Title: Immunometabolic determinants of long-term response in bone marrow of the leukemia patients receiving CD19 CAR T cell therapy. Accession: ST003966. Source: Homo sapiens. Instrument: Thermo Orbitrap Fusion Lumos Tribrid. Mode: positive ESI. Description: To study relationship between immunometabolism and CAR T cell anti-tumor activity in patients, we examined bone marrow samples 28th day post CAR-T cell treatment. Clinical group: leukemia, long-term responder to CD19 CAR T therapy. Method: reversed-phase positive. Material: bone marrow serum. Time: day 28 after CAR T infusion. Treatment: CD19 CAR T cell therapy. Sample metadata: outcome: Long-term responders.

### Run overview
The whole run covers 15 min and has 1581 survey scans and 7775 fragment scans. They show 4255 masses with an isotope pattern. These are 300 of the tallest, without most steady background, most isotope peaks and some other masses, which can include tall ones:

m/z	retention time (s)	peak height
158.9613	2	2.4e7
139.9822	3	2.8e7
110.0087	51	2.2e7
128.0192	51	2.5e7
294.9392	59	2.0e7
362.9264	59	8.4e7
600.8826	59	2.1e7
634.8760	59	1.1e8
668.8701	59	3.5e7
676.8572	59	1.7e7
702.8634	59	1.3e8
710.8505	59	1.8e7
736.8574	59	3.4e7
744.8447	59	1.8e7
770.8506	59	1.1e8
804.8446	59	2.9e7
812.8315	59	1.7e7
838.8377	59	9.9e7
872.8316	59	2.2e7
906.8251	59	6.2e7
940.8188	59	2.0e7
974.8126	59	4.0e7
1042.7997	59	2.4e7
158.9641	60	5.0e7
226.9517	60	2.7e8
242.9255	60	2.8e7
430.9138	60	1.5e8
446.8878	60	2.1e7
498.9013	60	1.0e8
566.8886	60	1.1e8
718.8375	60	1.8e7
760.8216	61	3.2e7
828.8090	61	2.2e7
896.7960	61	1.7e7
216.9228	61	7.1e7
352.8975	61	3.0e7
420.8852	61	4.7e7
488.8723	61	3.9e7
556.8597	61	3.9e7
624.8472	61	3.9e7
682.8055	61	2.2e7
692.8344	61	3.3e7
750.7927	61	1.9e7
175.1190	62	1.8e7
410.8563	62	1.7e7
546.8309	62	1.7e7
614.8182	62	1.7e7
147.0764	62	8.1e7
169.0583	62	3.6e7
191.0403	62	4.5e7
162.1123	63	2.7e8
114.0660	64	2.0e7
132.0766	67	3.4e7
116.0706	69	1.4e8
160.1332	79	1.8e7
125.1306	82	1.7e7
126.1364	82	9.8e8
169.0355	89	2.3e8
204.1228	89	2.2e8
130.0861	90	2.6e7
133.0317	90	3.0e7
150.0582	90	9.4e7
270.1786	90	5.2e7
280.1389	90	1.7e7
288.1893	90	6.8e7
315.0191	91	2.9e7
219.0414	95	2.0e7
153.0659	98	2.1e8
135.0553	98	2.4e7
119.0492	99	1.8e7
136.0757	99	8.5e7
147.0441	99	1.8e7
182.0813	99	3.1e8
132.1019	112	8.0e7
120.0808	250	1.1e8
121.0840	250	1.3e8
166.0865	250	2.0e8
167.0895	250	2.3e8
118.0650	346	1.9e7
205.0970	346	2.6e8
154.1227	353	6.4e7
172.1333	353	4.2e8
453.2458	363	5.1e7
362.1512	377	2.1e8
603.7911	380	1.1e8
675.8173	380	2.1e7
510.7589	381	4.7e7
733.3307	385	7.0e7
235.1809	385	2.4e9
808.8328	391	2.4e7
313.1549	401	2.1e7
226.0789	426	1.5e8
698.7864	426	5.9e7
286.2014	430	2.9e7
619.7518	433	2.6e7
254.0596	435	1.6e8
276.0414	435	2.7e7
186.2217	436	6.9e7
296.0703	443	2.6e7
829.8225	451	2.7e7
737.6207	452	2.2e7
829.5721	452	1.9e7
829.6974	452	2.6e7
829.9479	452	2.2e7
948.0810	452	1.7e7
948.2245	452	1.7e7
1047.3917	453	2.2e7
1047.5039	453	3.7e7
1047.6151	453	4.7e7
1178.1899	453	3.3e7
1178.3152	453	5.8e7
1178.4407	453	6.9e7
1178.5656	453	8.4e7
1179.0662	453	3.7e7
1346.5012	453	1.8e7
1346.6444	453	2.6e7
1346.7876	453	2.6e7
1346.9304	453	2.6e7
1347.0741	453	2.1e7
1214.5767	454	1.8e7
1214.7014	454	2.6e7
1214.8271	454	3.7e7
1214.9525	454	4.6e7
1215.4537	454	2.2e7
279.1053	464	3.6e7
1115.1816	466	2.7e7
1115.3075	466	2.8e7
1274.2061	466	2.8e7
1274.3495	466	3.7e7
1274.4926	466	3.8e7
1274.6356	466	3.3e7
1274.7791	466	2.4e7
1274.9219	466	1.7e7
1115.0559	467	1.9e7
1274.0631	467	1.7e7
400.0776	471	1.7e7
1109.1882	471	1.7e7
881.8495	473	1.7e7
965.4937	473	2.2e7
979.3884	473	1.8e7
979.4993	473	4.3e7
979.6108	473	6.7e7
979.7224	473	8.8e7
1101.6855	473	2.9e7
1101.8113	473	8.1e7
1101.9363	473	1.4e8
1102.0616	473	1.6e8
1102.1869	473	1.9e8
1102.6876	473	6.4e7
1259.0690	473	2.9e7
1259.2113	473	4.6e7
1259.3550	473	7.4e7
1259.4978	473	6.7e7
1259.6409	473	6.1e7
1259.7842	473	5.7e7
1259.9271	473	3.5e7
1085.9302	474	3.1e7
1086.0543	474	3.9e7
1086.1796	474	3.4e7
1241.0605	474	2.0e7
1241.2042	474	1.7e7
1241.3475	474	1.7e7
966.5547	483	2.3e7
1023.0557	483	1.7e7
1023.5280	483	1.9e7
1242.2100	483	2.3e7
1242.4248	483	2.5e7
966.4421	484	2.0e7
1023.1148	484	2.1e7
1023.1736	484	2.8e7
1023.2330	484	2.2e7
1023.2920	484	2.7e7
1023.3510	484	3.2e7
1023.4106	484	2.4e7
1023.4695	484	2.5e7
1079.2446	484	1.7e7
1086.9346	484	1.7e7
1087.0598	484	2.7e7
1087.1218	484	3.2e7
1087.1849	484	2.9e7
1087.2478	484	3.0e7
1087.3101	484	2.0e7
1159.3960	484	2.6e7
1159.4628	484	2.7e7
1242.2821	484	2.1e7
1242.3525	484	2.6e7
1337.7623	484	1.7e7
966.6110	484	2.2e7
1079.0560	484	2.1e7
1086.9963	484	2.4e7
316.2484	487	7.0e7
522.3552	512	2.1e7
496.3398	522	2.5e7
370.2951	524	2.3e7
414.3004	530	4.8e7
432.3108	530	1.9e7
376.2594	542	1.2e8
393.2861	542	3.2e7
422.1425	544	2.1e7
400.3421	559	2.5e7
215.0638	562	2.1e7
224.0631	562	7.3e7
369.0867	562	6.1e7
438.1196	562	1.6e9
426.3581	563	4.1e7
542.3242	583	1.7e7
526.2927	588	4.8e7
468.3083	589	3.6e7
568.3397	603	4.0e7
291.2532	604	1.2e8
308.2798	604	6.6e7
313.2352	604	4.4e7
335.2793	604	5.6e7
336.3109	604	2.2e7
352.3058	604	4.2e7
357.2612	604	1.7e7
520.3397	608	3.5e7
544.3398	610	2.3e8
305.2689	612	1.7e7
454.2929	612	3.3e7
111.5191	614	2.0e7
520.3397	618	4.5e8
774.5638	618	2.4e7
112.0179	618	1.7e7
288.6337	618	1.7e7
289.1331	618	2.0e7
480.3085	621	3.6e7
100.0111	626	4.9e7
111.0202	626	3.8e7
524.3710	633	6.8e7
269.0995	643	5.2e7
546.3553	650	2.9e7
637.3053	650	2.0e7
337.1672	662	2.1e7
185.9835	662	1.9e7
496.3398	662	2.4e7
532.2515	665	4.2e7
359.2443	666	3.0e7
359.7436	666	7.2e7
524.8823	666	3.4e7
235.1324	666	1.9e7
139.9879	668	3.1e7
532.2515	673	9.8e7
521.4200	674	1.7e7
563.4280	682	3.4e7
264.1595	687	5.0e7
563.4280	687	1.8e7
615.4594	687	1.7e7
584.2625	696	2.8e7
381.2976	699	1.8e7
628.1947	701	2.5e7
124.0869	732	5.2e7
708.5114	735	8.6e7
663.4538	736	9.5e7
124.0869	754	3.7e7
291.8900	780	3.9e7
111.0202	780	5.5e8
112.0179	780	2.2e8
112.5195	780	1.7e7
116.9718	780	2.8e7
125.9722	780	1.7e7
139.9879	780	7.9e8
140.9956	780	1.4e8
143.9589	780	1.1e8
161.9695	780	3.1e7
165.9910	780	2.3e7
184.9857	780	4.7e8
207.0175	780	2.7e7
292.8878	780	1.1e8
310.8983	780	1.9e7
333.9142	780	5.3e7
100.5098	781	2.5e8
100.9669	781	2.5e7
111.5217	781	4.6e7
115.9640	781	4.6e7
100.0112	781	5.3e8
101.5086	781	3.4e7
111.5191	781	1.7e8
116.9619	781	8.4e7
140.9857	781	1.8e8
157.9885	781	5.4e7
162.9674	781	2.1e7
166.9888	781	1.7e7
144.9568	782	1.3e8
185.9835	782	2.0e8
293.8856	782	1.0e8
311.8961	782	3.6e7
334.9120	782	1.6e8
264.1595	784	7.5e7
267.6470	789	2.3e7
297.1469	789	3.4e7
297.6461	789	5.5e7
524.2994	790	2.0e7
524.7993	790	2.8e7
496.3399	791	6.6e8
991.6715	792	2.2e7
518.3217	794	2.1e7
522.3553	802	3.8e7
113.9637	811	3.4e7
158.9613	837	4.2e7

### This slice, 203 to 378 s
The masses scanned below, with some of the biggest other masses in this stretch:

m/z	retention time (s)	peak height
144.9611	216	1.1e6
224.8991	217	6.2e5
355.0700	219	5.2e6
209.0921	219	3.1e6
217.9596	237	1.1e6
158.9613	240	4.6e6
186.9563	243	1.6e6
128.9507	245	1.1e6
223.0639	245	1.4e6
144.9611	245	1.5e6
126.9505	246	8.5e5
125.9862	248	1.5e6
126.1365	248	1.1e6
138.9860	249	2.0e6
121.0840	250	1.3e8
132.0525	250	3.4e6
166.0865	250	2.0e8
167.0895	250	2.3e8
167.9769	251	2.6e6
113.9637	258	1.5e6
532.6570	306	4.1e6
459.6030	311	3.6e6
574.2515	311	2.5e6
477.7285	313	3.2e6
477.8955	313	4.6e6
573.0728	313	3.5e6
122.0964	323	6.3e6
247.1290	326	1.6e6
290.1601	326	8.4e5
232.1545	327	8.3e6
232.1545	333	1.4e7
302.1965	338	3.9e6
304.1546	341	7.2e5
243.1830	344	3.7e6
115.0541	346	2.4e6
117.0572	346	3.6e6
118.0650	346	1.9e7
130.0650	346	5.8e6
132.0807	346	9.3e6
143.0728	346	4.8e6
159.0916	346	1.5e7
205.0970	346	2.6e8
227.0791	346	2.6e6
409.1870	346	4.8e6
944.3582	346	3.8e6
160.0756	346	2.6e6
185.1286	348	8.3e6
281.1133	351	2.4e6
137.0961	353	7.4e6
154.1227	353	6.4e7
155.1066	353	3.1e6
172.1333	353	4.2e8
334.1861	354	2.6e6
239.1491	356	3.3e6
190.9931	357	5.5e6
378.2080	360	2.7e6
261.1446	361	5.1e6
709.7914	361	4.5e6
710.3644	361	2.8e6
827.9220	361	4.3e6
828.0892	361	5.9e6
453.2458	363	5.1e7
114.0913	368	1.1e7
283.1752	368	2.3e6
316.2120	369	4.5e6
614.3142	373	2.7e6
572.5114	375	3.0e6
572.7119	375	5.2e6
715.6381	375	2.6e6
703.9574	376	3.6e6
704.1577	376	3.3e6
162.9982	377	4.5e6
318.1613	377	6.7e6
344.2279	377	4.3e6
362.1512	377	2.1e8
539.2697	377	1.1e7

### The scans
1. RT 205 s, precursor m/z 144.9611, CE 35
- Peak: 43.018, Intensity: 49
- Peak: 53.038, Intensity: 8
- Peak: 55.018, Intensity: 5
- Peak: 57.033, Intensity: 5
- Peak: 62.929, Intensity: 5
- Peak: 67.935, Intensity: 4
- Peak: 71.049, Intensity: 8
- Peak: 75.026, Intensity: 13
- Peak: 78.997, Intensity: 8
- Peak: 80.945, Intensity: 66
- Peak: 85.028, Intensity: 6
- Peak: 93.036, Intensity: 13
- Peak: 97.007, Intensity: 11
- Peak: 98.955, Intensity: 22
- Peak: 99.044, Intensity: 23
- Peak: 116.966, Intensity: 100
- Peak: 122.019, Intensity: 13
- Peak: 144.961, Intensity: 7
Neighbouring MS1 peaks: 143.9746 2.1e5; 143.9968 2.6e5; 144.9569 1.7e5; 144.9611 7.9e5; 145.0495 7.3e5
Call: Neutral losses: CO to 116.966, CH2O2 + H2O to 80.945. The spectrum may be mixed.

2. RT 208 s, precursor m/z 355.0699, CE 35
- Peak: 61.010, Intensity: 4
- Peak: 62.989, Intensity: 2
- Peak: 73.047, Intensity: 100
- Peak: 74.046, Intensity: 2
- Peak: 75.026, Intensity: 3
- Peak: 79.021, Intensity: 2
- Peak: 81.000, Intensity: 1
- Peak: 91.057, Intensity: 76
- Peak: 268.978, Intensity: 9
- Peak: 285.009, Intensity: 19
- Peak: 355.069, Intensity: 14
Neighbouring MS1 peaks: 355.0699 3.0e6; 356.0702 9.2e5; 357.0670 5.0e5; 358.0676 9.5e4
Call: Likely siloxane background ion.

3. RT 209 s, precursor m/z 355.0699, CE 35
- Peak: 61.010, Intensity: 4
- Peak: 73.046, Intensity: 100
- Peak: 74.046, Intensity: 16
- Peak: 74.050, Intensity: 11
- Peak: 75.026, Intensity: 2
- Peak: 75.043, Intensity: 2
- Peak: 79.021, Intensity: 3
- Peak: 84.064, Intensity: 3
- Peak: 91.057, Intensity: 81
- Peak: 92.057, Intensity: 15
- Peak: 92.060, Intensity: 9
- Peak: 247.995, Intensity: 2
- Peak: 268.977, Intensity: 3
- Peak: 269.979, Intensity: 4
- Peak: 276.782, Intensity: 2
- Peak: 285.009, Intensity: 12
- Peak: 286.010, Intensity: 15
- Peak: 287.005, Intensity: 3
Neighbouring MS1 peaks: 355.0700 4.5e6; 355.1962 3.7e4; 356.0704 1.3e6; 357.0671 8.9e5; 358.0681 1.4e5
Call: Likely siloxane background ion. A better scan would help confirm this.

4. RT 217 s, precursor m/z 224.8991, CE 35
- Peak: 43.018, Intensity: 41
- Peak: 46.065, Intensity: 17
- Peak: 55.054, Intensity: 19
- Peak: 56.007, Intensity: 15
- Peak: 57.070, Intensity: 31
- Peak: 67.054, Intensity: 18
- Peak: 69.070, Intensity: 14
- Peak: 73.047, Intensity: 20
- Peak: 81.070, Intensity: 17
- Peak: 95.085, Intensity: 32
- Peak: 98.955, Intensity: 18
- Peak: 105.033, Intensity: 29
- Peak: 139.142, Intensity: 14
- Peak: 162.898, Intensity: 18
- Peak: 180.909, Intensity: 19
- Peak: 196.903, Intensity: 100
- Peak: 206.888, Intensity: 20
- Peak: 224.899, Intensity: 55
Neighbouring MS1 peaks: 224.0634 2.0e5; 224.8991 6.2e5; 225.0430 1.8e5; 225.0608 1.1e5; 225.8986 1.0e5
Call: Neutral losses: H2O to 206.888, CO to 196.903, CO2 to 180.909.

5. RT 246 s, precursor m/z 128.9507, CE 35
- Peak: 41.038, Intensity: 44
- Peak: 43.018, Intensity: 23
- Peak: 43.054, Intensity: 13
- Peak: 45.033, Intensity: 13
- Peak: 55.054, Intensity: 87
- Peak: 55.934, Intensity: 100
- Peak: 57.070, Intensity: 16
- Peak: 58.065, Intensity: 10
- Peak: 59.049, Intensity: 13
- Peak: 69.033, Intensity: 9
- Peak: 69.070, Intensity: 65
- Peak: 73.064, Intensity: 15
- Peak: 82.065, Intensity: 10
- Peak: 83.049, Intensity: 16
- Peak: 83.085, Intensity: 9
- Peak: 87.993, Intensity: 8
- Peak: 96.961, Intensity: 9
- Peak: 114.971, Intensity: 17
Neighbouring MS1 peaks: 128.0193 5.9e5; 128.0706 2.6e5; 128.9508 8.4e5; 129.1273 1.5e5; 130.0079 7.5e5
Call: Best ion formula, uncertain: C2H3Cl2O2+. The call may need more than this one scan. Some main peaks are unassigned, so the spectrum may be mixed.

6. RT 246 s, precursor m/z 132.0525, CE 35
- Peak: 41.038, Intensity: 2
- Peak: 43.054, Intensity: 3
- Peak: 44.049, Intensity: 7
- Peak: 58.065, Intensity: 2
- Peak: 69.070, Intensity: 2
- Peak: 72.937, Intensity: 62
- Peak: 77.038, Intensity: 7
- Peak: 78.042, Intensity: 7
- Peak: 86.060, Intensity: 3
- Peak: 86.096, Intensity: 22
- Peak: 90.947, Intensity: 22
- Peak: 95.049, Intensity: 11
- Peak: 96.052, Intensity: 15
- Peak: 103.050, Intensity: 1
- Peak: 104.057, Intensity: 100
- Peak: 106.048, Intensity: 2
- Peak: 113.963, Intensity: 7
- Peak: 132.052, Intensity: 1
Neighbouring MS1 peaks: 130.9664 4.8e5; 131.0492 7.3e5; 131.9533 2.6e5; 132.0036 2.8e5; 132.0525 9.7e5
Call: Neutral losses: CO to 104.057. Fragments with one fitting formula: 95.049 C6H7O+. The spectrum may be mixed.

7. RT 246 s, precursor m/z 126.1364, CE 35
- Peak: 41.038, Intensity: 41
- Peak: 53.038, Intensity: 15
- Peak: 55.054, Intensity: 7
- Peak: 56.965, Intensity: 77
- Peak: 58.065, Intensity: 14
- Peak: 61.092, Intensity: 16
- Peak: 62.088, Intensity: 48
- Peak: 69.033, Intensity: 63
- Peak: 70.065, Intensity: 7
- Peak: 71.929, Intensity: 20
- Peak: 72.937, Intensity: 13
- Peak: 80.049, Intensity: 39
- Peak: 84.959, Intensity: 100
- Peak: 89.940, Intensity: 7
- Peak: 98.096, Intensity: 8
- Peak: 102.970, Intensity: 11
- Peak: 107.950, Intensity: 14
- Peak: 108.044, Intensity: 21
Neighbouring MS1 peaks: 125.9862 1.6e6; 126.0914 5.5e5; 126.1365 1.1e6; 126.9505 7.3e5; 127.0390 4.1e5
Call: Not annotated. The spectrum may be mixed.

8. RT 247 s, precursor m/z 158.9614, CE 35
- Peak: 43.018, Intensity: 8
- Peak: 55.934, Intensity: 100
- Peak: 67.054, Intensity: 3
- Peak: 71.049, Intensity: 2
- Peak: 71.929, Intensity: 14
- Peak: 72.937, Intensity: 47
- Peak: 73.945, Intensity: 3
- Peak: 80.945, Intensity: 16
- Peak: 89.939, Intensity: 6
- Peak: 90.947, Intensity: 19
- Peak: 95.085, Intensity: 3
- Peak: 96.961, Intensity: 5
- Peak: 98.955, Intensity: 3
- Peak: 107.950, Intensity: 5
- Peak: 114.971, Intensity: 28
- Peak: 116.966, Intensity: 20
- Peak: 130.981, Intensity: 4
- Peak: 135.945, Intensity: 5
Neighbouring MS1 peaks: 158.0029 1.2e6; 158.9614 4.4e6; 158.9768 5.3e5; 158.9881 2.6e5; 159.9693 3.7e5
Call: Likely salt cluster ion.

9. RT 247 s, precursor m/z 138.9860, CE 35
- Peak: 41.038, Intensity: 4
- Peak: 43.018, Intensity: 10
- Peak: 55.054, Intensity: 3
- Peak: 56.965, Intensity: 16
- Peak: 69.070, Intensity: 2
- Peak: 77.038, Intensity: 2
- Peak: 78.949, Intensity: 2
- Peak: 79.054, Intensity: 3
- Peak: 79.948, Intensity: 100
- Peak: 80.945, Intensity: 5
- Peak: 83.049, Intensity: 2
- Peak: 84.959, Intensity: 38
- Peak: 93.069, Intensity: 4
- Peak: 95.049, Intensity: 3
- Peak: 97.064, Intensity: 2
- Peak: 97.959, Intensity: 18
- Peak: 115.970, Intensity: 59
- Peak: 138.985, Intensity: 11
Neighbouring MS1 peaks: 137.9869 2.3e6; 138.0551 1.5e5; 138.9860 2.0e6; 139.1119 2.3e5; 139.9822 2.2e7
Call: Likely inorganic or metal-containing ion.

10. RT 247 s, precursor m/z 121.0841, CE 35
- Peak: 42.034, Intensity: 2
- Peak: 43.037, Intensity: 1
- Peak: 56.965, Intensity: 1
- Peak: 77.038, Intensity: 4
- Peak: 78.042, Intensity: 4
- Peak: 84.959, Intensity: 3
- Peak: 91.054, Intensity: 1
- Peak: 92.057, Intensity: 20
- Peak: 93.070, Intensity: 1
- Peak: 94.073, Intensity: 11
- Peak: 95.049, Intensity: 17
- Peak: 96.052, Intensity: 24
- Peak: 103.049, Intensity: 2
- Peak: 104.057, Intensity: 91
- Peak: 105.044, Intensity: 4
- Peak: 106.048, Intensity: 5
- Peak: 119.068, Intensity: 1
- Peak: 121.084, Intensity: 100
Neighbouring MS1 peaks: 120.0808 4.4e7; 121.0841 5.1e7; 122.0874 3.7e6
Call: Composition C8H10N+; not identified further. The selected precursor is its M+1 isotope peak.

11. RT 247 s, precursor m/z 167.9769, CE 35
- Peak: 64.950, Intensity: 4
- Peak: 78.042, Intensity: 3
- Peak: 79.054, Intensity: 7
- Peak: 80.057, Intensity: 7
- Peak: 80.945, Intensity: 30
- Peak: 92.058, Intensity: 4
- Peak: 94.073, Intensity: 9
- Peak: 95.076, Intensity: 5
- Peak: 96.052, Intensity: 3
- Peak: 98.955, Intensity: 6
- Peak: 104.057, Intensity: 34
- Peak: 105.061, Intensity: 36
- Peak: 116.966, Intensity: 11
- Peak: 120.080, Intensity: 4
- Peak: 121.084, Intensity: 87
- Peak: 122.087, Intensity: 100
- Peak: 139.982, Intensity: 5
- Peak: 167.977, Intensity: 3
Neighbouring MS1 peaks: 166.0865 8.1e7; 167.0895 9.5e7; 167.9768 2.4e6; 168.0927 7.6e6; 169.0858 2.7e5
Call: Likely inorganic or metal-containing ion. A better scan would help confirm this. The spectrum may be mixed.

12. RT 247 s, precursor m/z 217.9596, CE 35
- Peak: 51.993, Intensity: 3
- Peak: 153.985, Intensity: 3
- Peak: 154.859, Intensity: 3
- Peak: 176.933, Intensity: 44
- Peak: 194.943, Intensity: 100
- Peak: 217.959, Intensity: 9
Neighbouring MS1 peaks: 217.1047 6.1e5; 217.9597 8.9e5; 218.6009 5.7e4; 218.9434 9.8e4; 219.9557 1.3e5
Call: Reads as salt cluster ion (C4H7NO3NaK2+).

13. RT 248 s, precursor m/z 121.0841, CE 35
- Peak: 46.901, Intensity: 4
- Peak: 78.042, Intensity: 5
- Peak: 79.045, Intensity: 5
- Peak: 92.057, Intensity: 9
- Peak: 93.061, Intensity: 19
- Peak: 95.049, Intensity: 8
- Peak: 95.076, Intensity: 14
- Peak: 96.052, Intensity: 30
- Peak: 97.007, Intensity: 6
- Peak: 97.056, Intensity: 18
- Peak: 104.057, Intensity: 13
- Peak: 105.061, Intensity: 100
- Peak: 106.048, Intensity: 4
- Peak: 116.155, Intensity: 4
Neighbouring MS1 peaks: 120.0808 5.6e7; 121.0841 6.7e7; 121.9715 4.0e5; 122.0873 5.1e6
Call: Neutral losses: NH3 to 104.057.

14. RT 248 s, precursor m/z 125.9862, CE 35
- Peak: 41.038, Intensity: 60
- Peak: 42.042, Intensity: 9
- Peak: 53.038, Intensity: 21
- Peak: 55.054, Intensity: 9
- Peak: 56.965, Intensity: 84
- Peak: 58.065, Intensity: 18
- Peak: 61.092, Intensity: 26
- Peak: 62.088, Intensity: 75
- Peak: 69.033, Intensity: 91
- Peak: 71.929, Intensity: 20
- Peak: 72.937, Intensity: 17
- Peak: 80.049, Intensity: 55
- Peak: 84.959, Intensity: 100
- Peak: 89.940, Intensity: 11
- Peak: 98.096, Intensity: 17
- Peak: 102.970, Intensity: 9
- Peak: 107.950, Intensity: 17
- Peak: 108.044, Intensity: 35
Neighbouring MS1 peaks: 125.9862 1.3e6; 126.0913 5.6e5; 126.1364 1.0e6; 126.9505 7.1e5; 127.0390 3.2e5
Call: Reads as calcium adduct ion (CaC3H4NO2+). The spectrum may be mixed.

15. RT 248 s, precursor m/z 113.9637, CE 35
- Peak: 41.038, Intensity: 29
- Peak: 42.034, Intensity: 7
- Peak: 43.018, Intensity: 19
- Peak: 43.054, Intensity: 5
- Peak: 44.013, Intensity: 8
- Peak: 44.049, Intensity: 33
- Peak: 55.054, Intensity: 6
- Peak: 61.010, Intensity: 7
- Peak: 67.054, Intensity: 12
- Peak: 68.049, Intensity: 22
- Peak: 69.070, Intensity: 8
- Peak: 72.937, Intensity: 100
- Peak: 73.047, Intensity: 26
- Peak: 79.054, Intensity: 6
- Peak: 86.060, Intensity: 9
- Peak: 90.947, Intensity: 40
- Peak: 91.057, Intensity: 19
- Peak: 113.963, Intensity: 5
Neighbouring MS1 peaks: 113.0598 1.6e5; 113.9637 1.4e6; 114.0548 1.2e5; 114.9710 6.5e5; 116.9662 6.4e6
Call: No annotation.

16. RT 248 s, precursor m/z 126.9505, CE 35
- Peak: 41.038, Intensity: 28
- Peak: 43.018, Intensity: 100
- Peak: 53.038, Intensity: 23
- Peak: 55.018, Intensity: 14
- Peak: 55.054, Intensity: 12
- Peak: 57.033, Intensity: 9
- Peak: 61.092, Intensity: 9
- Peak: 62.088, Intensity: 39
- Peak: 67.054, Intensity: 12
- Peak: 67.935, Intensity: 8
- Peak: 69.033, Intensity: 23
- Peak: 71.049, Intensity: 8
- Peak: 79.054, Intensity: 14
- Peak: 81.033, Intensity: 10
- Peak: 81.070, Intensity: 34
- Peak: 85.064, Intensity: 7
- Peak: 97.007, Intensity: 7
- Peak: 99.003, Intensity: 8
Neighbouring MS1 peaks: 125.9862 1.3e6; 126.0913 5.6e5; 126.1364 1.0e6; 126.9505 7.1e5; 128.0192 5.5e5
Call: No annotation.

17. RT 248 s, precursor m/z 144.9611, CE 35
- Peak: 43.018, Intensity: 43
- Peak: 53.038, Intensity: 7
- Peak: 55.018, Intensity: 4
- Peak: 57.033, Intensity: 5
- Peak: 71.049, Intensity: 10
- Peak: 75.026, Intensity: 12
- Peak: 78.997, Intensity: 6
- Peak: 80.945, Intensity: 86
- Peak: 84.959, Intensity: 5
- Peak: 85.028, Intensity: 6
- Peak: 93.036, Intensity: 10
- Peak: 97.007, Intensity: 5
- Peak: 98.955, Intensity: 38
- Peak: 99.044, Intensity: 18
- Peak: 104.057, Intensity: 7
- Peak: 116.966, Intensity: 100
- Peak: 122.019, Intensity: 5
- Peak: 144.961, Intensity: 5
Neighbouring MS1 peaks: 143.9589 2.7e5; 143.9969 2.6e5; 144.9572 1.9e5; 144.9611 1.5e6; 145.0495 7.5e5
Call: Neutral losses: CO to 116.966, CH2O2 to 98.955, CH2O2 + H2O to 80.945.

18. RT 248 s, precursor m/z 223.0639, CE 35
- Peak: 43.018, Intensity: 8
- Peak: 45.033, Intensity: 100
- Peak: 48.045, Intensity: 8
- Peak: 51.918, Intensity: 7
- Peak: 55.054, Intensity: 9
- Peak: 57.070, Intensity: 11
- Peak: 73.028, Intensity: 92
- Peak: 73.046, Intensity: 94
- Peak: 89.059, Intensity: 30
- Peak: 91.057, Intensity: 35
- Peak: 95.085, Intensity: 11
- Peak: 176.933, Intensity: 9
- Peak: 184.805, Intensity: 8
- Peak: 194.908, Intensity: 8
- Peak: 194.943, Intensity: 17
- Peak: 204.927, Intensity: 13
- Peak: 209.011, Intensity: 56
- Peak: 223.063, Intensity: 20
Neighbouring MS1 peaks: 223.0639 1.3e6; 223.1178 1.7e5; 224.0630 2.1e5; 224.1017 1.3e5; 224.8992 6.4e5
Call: Fragments with one fitting formula: 95.085 C7H11+, 89.059 C4H9O2+, 73.028 C3H5O2+, 57.070 C4H9+, 55.054 C4H7+, 45.033 C2H5O+, 43.018 C2H3O+. Commonly read as 89.059 (polyethylene glycol unit), though other structures fit.

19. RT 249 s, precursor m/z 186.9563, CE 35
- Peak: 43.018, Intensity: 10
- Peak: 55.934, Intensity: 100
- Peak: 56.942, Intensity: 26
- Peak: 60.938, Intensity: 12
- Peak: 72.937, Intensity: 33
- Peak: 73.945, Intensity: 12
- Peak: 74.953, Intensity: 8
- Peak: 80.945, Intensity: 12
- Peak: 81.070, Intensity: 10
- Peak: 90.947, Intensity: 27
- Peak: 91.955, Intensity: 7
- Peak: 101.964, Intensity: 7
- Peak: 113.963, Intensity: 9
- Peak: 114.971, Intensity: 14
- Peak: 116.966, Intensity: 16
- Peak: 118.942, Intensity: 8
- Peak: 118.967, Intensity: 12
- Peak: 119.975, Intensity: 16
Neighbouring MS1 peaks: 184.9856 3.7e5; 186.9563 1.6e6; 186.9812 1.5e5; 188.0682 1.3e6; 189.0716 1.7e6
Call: Likely inorganic or metal-containing ion.

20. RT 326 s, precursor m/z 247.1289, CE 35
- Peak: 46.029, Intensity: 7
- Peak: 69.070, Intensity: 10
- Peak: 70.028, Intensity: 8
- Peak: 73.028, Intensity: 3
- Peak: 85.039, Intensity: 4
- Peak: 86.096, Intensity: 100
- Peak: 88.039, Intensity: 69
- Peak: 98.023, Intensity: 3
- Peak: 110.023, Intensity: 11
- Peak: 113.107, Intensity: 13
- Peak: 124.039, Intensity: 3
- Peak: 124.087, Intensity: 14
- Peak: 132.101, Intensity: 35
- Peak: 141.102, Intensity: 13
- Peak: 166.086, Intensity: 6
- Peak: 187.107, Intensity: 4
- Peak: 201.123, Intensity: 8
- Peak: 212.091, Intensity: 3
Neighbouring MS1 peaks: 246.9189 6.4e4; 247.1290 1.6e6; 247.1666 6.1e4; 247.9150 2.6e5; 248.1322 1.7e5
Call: [M+H]+ of C10H18N2O5. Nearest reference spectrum aspartylleucine, CC(C)CC(NC(=O)C(N)CC(=O)O)C(=O)O; the fit is partial, so an isomer is as likely. Compound class: Organic acids and derivatives > Carboxylic acids and derivatives.
Annotated peaks:
- 69.070 C5H9+
- 70.028 C3H4NO+
- 85.039 C3H5N2O+
- 86.096 C5H12N+
- 88.039 C3H6NO2+
- 98.023 C4H4NO2+
- 110.023 C5H4NO2+
- 113.107 C6H13N2+
- 124.039 C6H6NO2+
- 132.101 C6H14NO2+
- 141.102 C7H13N2O+
- 166.086 C9H12NO2+
- 187.107 C8H15N2O3+
- 201.123 C9H17N2O3+
- 212.091 C10H14NO4+

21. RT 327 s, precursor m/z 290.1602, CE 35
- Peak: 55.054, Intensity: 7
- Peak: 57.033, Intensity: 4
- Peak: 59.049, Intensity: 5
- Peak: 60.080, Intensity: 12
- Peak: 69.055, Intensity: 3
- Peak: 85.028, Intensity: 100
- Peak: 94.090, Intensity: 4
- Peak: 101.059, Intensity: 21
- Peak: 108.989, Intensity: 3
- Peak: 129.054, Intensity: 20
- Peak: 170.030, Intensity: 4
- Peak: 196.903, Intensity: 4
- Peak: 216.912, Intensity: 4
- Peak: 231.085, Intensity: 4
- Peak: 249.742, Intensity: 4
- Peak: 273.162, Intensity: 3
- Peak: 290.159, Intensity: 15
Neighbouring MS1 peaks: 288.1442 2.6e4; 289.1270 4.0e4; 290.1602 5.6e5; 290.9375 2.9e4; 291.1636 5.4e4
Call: CAR 6:1;O2, C13H23NO6, [M+H]+; acylcarnitine by its class-specific fragments.
Annotated peaks:
- 55.054 C4H7+
- 57.033 C3H5O+
- 59.049 C3H7O+
- 60.080 C3H10N+
- 85.028 C4H5O2+
- 101.059 C5H9O2+
- 129.054 C6H9O3+
- 290.159 C13H24NO6+ (precursor)

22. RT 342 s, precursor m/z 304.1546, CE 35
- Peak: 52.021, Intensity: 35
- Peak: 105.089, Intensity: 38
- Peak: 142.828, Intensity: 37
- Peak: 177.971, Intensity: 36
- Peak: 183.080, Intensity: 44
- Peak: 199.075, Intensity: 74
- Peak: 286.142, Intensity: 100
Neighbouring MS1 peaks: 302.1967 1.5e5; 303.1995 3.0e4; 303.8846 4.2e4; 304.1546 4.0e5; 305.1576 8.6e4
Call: Likely formula C17H21NO4 ([M+H]+, ion C17H22NO4+).
Chance of each structure for C17H21NO4 [M+H]+:
- Hydromorphinol, CN1CCC23c4c5ccc(O)c4OC2C(O)CCC3(O)C1C5: 0.46
- other: 0.54
Annotated peaks:
- 183.080 C13H11O+
- 199.075 C13H11O2+
- 286.142 C17H20NO3+

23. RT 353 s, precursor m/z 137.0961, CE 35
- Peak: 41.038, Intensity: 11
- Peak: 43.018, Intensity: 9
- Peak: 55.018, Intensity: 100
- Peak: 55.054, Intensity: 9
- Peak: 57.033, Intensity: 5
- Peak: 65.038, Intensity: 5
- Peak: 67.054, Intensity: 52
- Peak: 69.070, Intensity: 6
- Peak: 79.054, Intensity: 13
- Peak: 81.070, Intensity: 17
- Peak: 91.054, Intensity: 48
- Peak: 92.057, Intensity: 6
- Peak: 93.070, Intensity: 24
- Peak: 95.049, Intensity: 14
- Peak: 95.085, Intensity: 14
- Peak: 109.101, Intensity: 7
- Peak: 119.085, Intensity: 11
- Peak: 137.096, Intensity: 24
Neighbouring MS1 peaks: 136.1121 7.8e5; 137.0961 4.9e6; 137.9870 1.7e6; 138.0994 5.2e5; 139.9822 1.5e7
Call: Composition C9H13O+; not identified further. Possibly formed in the source.
Annotated peaks:
- 41.038 C3H5+
- 43.018 C2H3O+
- 55.018 C3H3O+
- 55.054 C4H7+
- 57.033 C3H5O+
- 65.038 C5H5+
- 67.054 C5H7+
- 69.070 C5H9+
- 79.054 C6H7+
- 81.070 C6H9+
- 91.054 C7H7+
- 93.070 C7H9+
- 95.049 C6H7O+
- 95.085 C7H11+
- 109.101 C8H13+
- 119.085 C9H11+
- 137.096 C9H13O+ (precursor)

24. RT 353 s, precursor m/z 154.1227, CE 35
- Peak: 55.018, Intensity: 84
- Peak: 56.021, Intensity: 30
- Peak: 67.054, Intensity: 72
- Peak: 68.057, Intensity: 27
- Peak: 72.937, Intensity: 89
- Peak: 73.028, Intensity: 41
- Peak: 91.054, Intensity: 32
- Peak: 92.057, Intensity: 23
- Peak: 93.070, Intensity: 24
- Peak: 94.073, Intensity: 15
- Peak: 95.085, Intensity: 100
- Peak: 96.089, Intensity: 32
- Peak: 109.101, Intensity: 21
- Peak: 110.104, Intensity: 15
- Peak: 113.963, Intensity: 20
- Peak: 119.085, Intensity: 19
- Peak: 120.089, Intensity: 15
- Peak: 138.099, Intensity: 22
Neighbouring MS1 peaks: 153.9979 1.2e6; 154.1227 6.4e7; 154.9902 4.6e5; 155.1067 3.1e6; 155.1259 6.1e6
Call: Composition C9H16NO+; not identified further.
Annotated peaks:
- 55.018 C3H3O+
- 67.054 C5H7+
- 91.054 C7H7+
- 93.070 C7H9+
- 95.085 C7H11+
- 109.101 C8H13+
- 119.085 C9H11+

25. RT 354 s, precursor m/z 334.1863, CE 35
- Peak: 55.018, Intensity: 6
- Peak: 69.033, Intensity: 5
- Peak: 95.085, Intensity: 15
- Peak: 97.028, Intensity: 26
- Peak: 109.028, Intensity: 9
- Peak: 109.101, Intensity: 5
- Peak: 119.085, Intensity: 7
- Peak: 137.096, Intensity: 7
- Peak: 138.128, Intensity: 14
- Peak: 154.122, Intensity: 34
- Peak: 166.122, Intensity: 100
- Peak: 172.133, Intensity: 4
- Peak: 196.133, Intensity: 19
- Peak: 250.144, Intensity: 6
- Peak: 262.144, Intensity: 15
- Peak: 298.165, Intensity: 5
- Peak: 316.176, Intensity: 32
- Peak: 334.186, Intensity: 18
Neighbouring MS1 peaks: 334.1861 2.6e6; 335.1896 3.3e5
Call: Likely formula C15H27NO7 ([M+H]+, ion C15H28NO7+).
Chance of each structure for C15H27NO7 [M+H]+:
- O=C(O)CC1(CNCC(=O)C(O)C(O)C(O)CO)CCCCC1 (in silico): 0.11
- other: 0.89
Annotated peaks:
- 55.018 C3H3O+
- 69.033 C4H5O+
- 95.085 C7H11+
- 97.028 C5H5O2+
- 109.028 C6H5O2+
- 109.101 C8H13+
- 119.085 C9H11+
- 137.096 C9H13O+
- 138.128 C9H16N+
- 154.122 C9H16NO+
- 166.122 C10H16NO+
- 172.133 C9H18NO2+
- 196.133 C11H18NO2+
- 262.144 C15H20NO3+
- 298.165 C15H24NO5+
- 334.186 C15H28NO7+ (precursor)

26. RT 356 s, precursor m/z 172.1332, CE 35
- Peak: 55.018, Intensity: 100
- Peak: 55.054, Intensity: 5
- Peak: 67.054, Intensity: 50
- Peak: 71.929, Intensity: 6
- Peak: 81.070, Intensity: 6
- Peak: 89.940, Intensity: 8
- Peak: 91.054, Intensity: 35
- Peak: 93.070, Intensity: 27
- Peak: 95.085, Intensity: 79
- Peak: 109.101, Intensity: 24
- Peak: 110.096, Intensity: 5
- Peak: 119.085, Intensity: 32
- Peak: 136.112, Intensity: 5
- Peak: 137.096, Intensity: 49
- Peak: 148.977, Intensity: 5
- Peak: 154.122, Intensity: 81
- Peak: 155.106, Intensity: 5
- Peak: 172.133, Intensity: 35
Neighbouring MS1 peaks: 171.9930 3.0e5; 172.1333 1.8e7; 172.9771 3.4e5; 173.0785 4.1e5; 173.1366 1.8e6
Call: Putatively gabapentin (C9H17NO2, [M+H]+): NCC1(CC(=O)O)CCCCC1. Compound class: Organic acids and derivatives > Carboxylic acids and derivatives.
Annotated peaks:
- 55.018 C3H3O+
- 55.054 C4H7+
- 67.054 C5H7+
- 81.070 C6H9+
- 91.054 C7H7+
- 93.070 C7H9+
- 95.085 C7H11+
- 109.101 C8H13+
- 110.096 C7H12N+
- 119.085 C9H11+
- 136.112 C9H14N+
- 137.096 C9H13O+
- 154.122 C9H16NO+
- 155.106 C9H15O2+
- 172.133 C9H18NO2+ (precursor)

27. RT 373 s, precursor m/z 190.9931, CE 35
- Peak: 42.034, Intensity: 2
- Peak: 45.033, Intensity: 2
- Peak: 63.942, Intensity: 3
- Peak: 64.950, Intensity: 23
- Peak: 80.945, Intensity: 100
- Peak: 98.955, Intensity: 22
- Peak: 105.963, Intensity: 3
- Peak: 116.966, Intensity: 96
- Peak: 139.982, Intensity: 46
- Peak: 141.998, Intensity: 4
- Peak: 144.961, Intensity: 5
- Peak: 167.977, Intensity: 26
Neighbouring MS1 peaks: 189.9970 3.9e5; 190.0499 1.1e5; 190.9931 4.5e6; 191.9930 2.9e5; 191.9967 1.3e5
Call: Likely inorganic or metal-containing ion.

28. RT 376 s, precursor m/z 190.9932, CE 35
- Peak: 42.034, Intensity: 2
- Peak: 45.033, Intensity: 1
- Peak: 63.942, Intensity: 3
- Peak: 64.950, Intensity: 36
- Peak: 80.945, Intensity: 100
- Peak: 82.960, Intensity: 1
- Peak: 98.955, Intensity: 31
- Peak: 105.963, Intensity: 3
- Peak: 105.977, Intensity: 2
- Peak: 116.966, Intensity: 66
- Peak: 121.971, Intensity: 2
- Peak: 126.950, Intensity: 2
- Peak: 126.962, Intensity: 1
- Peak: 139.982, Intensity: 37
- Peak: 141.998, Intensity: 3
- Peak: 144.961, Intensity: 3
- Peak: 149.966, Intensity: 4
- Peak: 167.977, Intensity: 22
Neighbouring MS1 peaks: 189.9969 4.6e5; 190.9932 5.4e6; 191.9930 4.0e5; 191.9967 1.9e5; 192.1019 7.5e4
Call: Likely inorganic or metal-containing ion.

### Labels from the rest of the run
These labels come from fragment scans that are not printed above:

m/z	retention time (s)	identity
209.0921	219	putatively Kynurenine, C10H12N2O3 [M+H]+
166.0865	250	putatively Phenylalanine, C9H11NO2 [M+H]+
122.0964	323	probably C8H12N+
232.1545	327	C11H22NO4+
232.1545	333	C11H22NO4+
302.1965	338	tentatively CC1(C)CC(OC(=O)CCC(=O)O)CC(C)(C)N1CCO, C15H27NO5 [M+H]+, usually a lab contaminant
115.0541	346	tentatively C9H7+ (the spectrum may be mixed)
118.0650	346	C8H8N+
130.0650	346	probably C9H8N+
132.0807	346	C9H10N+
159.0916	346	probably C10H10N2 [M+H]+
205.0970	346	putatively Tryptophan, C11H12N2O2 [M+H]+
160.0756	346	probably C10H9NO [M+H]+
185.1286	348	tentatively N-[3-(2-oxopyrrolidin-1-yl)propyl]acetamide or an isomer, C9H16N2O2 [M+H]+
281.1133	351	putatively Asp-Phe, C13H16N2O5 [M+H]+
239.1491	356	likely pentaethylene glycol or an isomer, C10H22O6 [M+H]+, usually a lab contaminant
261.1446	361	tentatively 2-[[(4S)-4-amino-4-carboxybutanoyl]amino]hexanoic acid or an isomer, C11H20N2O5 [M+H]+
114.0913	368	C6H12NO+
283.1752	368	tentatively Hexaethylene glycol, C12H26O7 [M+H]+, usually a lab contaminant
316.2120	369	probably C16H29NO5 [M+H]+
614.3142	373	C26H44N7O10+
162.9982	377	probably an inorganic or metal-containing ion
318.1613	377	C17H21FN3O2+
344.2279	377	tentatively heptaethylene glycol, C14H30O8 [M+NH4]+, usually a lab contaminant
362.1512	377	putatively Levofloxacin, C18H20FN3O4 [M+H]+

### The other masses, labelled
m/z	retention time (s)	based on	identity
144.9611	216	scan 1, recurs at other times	unknown (perhaps background, or a peak's tail)
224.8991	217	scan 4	unknown
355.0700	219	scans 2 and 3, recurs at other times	probably a siloxane background ion (perhaps background, or a peak's tail)
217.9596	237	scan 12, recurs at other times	probably a salt cluster ion (perhaps background, or a peak's tail)
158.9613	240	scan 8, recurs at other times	probably a salt cluster ion (perhaps background, or a peak's tail)
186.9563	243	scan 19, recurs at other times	probably an inorganic or metal-containing ion (perhaps background, or a peak's tail)
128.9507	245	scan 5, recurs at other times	tentatively C2H3Cl2O2+ (the spectrum may be mixed) (perhaps background, or a peak's tail)
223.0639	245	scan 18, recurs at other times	unknown (perhaps background, or a peak's tail)
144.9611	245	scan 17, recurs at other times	unknown (perhaps background, or a peak's tail)
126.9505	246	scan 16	unknown
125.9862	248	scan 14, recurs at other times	probably a calcium adduct ion (perhaps background, or a peak's tail)
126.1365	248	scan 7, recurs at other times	unknown (perhaps background, or a peak's tail)
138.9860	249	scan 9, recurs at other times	probably an inorganic or metal-containing ion (perhaps background, or a peak's tail)
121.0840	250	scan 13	unknown
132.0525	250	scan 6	unknown
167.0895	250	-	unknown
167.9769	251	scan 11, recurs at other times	probably an inorganic or metal-containing ion (perhaps background, or a peak's tail)
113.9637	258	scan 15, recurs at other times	unknown (perhaps background, or a peak's tail)
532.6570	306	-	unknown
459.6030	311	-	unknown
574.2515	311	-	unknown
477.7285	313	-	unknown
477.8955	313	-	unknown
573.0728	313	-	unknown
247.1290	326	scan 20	tentatively aspartylleucine or an isomer, C10H18N2O5 [M+H]+
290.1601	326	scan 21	CAR 6:1;O2, C13H23NO6 [M+H]+
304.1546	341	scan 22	probably C17H21NO4 [M+H]+
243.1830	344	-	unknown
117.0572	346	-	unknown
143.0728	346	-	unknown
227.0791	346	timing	probably [M+Na]+ of the molecule that gives 205.0970 (putatively Tryptophan)
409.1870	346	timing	probably [2M+H]+ of the molecule that gives 205.0970 (putatively Tryptophan)
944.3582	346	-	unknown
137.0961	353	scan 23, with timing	C9H13O+, probably an in-source fragment of the molecule that gives 172.1333 (putatively gabapentin)
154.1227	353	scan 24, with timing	probably [M+H-H2O]+ of the molecule that gives 172.1333 (putatively gabapentin)
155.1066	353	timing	probably [M+H-NH3]+ of the molecule that gives 172.1333 (putatively gabapentin)
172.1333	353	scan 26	putatively gabapentin, C9H17NO2 [M+H]+
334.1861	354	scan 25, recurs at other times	probably C15H27NO7 [M+H]+ (perhaps background, or a peak's tail)
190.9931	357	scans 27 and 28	probably an inorganic or metal-containing ion
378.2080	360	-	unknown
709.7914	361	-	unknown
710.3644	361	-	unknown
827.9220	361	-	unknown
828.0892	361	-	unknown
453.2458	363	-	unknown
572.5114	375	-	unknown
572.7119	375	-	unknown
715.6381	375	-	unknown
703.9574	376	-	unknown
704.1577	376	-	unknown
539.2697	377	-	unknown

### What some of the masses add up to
- At 346 s, 3 masses probably come from one molecule, putatively Tryptophan (C11H12N2O2): 205.0970 [M+H]+, 227.0791 [M+Na]+ and 409.1870 [2M+H]+.
- At 353 s, 4 masses probably come from one molecule, putatively gabapentin (C9H17NO2): 172.1333 [M+H]+, 154.1227 [M+H-H2O]+, 155.1066 [M+H-NH3]+ and 137.0961 fragment.